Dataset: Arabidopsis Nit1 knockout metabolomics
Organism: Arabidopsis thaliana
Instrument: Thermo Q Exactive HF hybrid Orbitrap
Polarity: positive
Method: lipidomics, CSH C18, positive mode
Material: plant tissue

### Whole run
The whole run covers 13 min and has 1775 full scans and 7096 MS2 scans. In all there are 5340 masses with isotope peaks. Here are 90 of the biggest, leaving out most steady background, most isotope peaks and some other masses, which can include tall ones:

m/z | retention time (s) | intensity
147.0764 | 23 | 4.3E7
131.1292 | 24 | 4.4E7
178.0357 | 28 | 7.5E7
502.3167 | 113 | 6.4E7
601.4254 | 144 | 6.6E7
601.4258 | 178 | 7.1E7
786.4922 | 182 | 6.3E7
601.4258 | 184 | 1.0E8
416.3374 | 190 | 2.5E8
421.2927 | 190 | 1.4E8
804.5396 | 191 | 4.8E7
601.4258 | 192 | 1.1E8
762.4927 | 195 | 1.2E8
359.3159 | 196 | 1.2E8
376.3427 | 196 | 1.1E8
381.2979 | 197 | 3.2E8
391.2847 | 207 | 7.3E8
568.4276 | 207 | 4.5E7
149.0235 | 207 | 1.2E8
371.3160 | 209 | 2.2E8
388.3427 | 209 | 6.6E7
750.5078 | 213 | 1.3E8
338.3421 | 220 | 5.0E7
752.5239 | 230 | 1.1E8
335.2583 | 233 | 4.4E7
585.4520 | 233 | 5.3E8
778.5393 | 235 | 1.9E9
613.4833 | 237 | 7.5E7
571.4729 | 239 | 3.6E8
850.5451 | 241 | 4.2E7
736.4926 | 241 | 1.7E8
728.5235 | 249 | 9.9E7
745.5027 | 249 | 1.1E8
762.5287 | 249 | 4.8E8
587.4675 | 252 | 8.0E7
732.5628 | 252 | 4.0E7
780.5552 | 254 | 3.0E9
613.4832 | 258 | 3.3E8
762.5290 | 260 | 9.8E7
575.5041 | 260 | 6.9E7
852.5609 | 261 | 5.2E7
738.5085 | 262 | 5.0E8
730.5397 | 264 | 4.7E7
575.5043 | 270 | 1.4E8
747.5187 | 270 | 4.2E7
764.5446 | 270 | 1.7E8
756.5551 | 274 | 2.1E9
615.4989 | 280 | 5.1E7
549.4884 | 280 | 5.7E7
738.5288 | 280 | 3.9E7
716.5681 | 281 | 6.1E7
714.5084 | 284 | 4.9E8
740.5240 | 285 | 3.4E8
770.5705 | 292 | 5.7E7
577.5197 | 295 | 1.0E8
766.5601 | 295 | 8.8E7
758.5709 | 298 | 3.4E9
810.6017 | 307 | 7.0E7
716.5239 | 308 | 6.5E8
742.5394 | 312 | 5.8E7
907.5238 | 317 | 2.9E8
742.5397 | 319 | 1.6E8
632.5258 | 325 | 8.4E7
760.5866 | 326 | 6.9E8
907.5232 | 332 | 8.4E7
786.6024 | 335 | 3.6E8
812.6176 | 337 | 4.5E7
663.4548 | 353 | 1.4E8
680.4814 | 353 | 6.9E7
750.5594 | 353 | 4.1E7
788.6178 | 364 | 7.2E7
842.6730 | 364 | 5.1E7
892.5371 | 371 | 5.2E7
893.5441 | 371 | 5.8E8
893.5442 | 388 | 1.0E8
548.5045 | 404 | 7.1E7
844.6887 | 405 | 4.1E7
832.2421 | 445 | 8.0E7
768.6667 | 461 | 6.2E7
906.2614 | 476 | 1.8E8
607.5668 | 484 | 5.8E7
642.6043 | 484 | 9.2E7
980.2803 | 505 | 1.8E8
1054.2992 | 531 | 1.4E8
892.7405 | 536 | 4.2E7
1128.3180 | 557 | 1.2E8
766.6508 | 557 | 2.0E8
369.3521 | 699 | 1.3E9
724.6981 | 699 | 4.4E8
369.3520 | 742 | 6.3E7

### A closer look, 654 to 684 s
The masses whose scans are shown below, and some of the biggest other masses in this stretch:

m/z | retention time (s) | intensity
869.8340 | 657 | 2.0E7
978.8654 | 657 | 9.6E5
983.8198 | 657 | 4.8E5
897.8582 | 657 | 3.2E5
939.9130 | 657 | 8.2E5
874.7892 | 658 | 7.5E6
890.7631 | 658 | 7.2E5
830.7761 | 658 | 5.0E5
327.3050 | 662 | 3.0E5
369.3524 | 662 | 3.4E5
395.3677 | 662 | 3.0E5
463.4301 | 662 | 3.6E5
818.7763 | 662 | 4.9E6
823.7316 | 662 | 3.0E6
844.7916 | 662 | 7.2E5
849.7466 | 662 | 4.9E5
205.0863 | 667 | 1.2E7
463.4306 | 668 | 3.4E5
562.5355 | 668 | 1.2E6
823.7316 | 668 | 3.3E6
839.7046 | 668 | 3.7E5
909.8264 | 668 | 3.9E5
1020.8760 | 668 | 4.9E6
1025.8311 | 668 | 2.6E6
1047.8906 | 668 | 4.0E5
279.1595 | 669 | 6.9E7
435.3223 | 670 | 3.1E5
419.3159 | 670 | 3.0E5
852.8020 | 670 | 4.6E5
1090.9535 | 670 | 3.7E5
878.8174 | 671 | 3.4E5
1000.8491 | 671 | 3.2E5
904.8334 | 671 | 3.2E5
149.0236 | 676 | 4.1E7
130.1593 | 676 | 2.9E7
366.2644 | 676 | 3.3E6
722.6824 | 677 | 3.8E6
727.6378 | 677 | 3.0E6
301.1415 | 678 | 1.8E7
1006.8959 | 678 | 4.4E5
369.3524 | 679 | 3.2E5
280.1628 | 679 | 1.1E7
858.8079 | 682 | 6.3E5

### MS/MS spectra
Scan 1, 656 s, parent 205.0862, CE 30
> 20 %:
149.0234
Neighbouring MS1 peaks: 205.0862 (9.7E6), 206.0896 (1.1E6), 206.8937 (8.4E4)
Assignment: Ion formula C12H13O3+; adduct and structure open. (p = 0.96).
Fragment ions: 149.0234 C8H5O3+ loss of C4H8

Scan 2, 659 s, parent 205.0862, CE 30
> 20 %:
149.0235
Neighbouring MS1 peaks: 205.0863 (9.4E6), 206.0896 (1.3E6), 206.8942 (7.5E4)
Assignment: Ion formula C12H13O3+; adduct and structure open. (p = 0.97).
Fragment ions: 149.0235 C8H5O3+ loss of C4H8
Structure candidates, most likely first: 6% 4-acetyl-2-prop-2-enoxybenzaldehyde, C=CCOc1cc(C(C)=O)ccc1C=O as [M+H]+ | 4% Monobutyl phthalate, CCCCOC(=O)c1ccccc1C(=O)O as [M+H-H2O]+ | 90% none of these

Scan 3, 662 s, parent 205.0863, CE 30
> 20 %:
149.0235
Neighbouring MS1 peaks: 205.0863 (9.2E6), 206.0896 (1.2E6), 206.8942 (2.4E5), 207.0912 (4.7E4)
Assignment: Ion formula C12H13O3+; adduct and structure open. (p = 0.96).
Fragment ions: 149.0235 C8H5O3+ loss of C4H8

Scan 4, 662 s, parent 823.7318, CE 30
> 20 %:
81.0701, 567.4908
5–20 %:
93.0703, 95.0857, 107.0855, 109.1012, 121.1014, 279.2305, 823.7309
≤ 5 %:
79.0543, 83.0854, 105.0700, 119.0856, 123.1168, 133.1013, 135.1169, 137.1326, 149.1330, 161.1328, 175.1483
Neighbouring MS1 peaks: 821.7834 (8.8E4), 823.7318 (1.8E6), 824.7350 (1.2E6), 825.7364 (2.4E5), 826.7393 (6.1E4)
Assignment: Fragments with one fitting formula: 121.1014 C9H13+, 109.1012 C8H13+, 107.0855 C8H11+, 95.0857 C7H11+, 93.0703 C7H9+, 81.0701 C6H9+.

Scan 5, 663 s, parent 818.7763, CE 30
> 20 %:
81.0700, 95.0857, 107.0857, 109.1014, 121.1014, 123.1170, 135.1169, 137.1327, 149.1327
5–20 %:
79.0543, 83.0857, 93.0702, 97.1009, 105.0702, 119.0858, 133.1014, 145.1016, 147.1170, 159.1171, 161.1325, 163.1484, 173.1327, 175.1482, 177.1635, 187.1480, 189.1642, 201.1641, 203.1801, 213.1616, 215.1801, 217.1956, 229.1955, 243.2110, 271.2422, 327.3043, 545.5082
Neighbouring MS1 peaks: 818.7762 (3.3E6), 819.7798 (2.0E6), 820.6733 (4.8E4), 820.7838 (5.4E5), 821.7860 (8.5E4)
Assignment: Fragments with one fitting formula: 173.1327 C13H17+, 163.1484 C12H19+, 161.1325 C12H17+, 159.1171 C12H15+, 149.1327 C11H17+, 147.1170 C11H15+, 145.1016 C11H13+, 137.1327 C10H17+, 135.1169 C10H15+, 133.1014 C10H13+, 123.1170 C9H15+, 121.1014 C9H13+, 119.0858 C9H11+, 109.1014 C8H13+, 107.0857 C8H11+, 105.0702 C8H9+, 97.1009 C7H13+, 95.0857 C7H11+, 93.0702 C7H9+, 83.0857 C6H11+, 81.0700 C6H9+, 79.0543 C6H7+.

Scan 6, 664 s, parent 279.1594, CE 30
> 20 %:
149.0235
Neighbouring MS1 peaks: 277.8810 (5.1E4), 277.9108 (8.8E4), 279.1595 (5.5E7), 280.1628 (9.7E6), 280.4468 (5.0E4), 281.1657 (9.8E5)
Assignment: [M+H]+ of C16H22O4; a weak lead is Dibutyl phthalate, CCCCOC(=O)c1ccccc1C(=O)OCCCC or something close to it. (p = 0.61). Likely class: Benzene and substituted derivatives.
Fragment ions: 149.0235 C8H5O3+
Structure candidates for C16H22O4 [M+H]+, most likely first: 48% Dibutyl phthalate, CCCCOC(=O)c1ccccc1C(=O)OCCCC | 7% Diisobutyl phthalate, CC(C)COC(=O)c1ccccc1C(=O)OCC(C)C | 5% Octyl hydrogen phthalate, CCCCCCCCOC(=O)c1ccccc1C(=O)O | 4% MEHP, CCCCC(CC)COC(=O)c1ccccc1C(=O)O | 36% none of these

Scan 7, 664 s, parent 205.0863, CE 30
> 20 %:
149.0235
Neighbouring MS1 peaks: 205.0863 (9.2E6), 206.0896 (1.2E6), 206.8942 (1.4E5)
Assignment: Ion formula C12H13O3+; adduct and structure open. (p = 0.96).
Fragment ions: 149.0235 C8H5O3+ loss of C4H8
Structure candidates, most likely first: 6% 4-acetyl-2-prop-2-enoxybenzaldehyde, C=CCOc1cc(C(C)=O)ccc1C=O as [M+H]+ | 4% Monobutyl phthalate, CCCCOC(=O)c1ccccc1C(=O)O as [M+H-H2O]+ | 90% none of these

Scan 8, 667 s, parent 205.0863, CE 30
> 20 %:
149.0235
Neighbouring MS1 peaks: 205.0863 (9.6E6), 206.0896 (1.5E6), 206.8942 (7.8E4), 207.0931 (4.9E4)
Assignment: Ion formula C12H13O3+; adduct and structure open. (p = 0.97).
Fragment ions: 149.0235 C8H5O3+ loss of C4H8
Structure candidates, most likely first: 6% 4-acetyl-2-prop-2-enoxybenzaldehyde, C=CCOc1cc(C(C)=O)ccc1C=O as [M+H]+ | 4% Monobutyl phthalate, CCCCOC(=O)c1ccccc1C(=O)O as [M+H-H2O]+ | 90% none of these

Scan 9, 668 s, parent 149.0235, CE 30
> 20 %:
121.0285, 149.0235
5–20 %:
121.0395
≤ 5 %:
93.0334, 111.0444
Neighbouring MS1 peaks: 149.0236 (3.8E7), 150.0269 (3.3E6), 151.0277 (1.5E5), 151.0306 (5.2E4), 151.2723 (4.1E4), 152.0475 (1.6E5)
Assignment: Ion formula C8H5O3+; adduct and structure open. (p = 1.00).
Fragment ions: 93.0334 C6H5O+ loss of C2O2 | 121.0285 C7H5O2+ loss of CO | 149.0235 C8H5O3+ (precursor)

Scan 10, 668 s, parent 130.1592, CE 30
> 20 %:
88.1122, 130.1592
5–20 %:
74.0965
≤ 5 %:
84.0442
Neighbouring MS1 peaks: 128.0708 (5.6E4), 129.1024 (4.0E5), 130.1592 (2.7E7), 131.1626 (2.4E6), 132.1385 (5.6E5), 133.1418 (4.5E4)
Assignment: Ion formula C8H20N+; adduct and structure open. (p = 1.00). Likely class: Organonitrogen compounds.
Fragment ions: 74.0965 C4H12N+ loss of C4H8 | 88.1122 C5H14N+ loss of C3H6 | 130.1592 C8H20N+ (precursor)

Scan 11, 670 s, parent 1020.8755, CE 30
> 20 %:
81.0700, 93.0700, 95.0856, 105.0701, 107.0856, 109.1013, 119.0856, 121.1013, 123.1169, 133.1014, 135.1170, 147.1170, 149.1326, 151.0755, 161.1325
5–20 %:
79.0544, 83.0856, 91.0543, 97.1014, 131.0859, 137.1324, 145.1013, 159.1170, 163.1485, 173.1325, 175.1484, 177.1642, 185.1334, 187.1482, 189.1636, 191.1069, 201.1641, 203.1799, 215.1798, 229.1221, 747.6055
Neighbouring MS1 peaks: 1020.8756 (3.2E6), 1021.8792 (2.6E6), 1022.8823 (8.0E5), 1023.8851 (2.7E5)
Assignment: Fragments with one fitting formula: 173.1325 C13H17+, 163.1485 C12H19+, 161.1325 C12H17+, 159.1170 C12H15+, 151.0755 C9H11O2+, 149.1326 C11H17+, 147.1170 C11H15+, 145.1013 C11H13+, 137.1324 C10H17+, 135.1170 C10H15+, 133.1014 C10H13+, 131.0859 C10H11+, 123.1169 C9H15+, 121.1013 C9H13+, 119.0856 C9H11+, 109.1013 C8H13+, 107.0856 C8H11+, 105.0701 C8H9+, 97.1014 C7H13+, 95.0856 C7H11+, 93.0700 C7H9+, 91.0543 C7H7+, 83.0856 C6H11+, 81.0700 C6H9+, 79.0544 C6H7+.

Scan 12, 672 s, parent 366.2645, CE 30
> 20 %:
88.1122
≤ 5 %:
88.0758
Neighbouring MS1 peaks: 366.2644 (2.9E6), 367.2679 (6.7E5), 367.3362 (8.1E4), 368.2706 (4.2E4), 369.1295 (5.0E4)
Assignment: Ion formula probably C21H36NO4+. (p = 0.74).
Fragment ions: 88.1122 C5H14N+

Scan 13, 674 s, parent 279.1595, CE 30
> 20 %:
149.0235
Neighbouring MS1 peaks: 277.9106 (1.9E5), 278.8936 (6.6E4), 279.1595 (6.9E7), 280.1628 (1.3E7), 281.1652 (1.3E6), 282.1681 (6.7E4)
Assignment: [M+H]+ of C16H22O4; a weak lead is Dibutyl phthalate, CCCCOC(=O)c1ccccc1C(=O)OCCCC or something close to it. (p = 0.63). Likely class: Benzene and substituted derivatives.
Fragment ions: 149.0235 C8H5O3+
Structure candidates for C16H22O4 [M+H]+, most likely first: 48% Dibutyl phthalate, CCCCOC(=O)c1ccccc1C(=O)OCCCC | 8% Diisobutyl phthalate, CC(C)COC(=O)c1ccccc1C(=O)OCC(C)C | 5% Octyl hydrogen phthalate, CCCCCCCCOC(=O)c1ccccc1C(=O)O | 4% MEHP, CCCCC(CC)COC(=O)c1ccccc1C(=O)O | 35% none of these

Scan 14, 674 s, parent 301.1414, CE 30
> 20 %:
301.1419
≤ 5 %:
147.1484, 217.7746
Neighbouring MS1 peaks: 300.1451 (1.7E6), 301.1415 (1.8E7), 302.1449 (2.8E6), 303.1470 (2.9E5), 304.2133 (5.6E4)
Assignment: Ion formula probably C16H22NaO4+. A better scan would help confirm this.

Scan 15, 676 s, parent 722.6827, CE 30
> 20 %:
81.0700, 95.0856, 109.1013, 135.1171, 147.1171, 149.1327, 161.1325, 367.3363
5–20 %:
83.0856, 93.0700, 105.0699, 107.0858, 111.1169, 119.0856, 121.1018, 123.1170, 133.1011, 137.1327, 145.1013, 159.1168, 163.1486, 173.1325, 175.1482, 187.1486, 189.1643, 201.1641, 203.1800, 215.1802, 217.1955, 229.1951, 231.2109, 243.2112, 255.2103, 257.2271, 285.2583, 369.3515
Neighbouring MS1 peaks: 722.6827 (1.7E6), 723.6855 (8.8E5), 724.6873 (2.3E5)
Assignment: Tentatively the lipid CE 22:2 (C49H84O2, [M+NH4]+). (p = 0.96).
Fragment ions: 81.0700 C6H9+ | 83.0856 C6H11+ | 93.0700 C7H9+ | 95.0856 C7H11+ | 105.0699 C8H9+ | 107.0858 C8H11+ | 109.1013 C8H13+ | 111.1169 C8H15+ | 119.0856 C9H11+ | 121.1018 C9H13+ | 123.1170 C9H15+ | 133.1011 C10H13+ | 135.1171 C10H15+ | 137.1327 C10H17+ | 145.1013 C11H13+ | 147.1171 C11H15+ | 149.1327 C11H17+ | 159.1168 C12H15+ | 161.1325 C12H17+ | 163.1486 C12H19+ | 173.1325 C13H17+ | 175.1482 C13H19+ | 187.1486 C14H19+ | 189.1643 C14H21+ | 201.1641 C15H21+ | 203.1800 C15H23+ | 215.1802 C16H23+ | 217.1955 C16H25+ | 229.1951 C17H25+ | 231.2109 C17H27+ | 243.2112 C18H27+ | 255.2103 C19H27+ | 257.2271 C19H29+ | 285.2583 C21H33+ | 367.3363 C27H43+ | 369.3515 C27H45+

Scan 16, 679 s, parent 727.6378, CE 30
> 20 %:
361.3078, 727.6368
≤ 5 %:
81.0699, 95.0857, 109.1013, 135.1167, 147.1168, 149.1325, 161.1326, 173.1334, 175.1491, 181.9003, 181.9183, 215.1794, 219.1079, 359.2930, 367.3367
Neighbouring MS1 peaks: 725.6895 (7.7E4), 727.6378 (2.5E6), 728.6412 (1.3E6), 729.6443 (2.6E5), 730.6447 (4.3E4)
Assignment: Elutes with scan 15, and together they fit one molecule, C49H84O2, as [M+NH4]+ there and [M+Na]+ here. [M+Na]+ of C49H84O2; probably SE 27:2/22:1, CCCCCCCCC=CCCCCCCCCCCCC(=O)OC1CCC2(C)C(=CCC3C2CCC2(C)C(C(C)CCC=C(C)C)CCC32)C1 or a near isomer. (p = 0.77).
Fragment ions: 81.0699 C6H9+ | 135.1167 C10H15+ | 147.1168 C11H15+ | 149.1325 C11H17+ | 161.1326 C12H17+ | 359.2930 C22H40NaO2+ | 361.3078 C22H42NaO2+ | 367.3367 C27H43+ | 727.6368 C49H84NaO2+ (precursor)

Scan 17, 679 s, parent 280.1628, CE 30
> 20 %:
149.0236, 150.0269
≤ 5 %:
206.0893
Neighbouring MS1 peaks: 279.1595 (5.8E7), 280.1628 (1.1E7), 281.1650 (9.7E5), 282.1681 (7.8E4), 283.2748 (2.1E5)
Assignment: [M+H]+ of C16H22O4; a weak lead is Dibutyl phthalate, CCCCOC(=O)c1ccccc1C(=O)OCCCC or something close to it. What was isolated is the M+1 isotope of that ion. (p = 0.57)

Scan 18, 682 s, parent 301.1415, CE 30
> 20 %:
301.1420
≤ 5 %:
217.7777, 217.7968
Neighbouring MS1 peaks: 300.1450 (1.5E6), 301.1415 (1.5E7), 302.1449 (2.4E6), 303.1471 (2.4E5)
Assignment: Ion formula C16H22NaO4+; adduct and structure open. A better scan would help confirm this.

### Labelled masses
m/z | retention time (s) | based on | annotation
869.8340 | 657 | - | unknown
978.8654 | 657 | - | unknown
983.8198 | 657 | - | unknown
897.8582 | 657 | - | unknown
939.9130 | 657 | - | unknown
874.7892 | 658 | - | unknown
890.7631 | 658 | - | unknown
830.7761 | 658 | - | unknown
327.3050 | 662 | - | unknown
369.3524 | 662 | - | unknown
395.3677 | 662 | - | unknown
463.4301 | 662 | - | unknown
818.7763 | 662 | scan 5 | unknown
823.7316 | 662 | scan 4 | unknown
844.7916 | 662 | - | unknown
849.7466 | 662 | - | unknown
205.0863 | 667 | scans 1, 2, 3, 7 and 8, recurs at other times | C12H13O3+ (perhaps background, or a peak's tail)
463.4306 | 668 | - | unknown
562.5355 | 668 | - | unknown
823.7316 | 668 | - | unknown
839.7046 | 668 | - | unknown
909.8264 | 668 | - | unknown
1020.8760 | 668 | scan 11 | unknown
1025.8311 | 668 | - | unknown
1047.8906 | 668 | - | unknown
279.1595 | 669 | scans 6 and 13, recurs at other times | tentatively Dibutyl phthalate or an isomer, C16H22O4 [M+H]+, usually a lab contaminant (perhaps background, or a peak's tail)
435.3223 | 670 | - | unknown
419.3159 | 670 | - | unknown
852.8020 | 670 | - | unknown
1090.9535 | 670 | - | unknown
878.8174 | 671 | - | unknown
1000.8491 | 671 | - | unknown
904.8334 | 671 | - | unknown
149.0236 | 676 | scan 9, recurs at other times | C8H5O3+ (perhaps background, or a peak's tail)
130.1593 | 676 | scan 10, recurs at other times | C8H20N+ (perhaps background, or a peak's tail)
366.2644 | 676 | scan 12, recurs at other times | tentatively C21H36NO4+ (perhaps background, or a peak's tail)
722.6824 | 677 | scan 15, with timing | probably [M+NH4]+ of the molecule that gives 727.6378 (likely SE 27:2/22:1 or an isomer)
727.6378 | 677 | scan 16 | likely SE 27:2/22:1 or an isomer, C49H84O2 [M+Na]+
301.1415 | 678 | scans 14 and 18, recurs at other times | tentatively C16H22NaO4+ (perhaps background, or a peak's tail)
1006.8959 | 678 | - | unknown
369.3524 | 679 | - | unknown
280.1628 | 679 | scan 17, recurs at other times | perhaps an isotope peak of C16H23O4+ (perhaps background, or a peak's tail)
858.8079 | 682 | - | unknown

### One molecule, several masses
- At 677 s, 2 masses probably come from one molecule, likely SE 27:2/22:1 or an isomer (C49H84O2): 727.6378 [M+Na]+ and 722.6824 [M+NH4]+.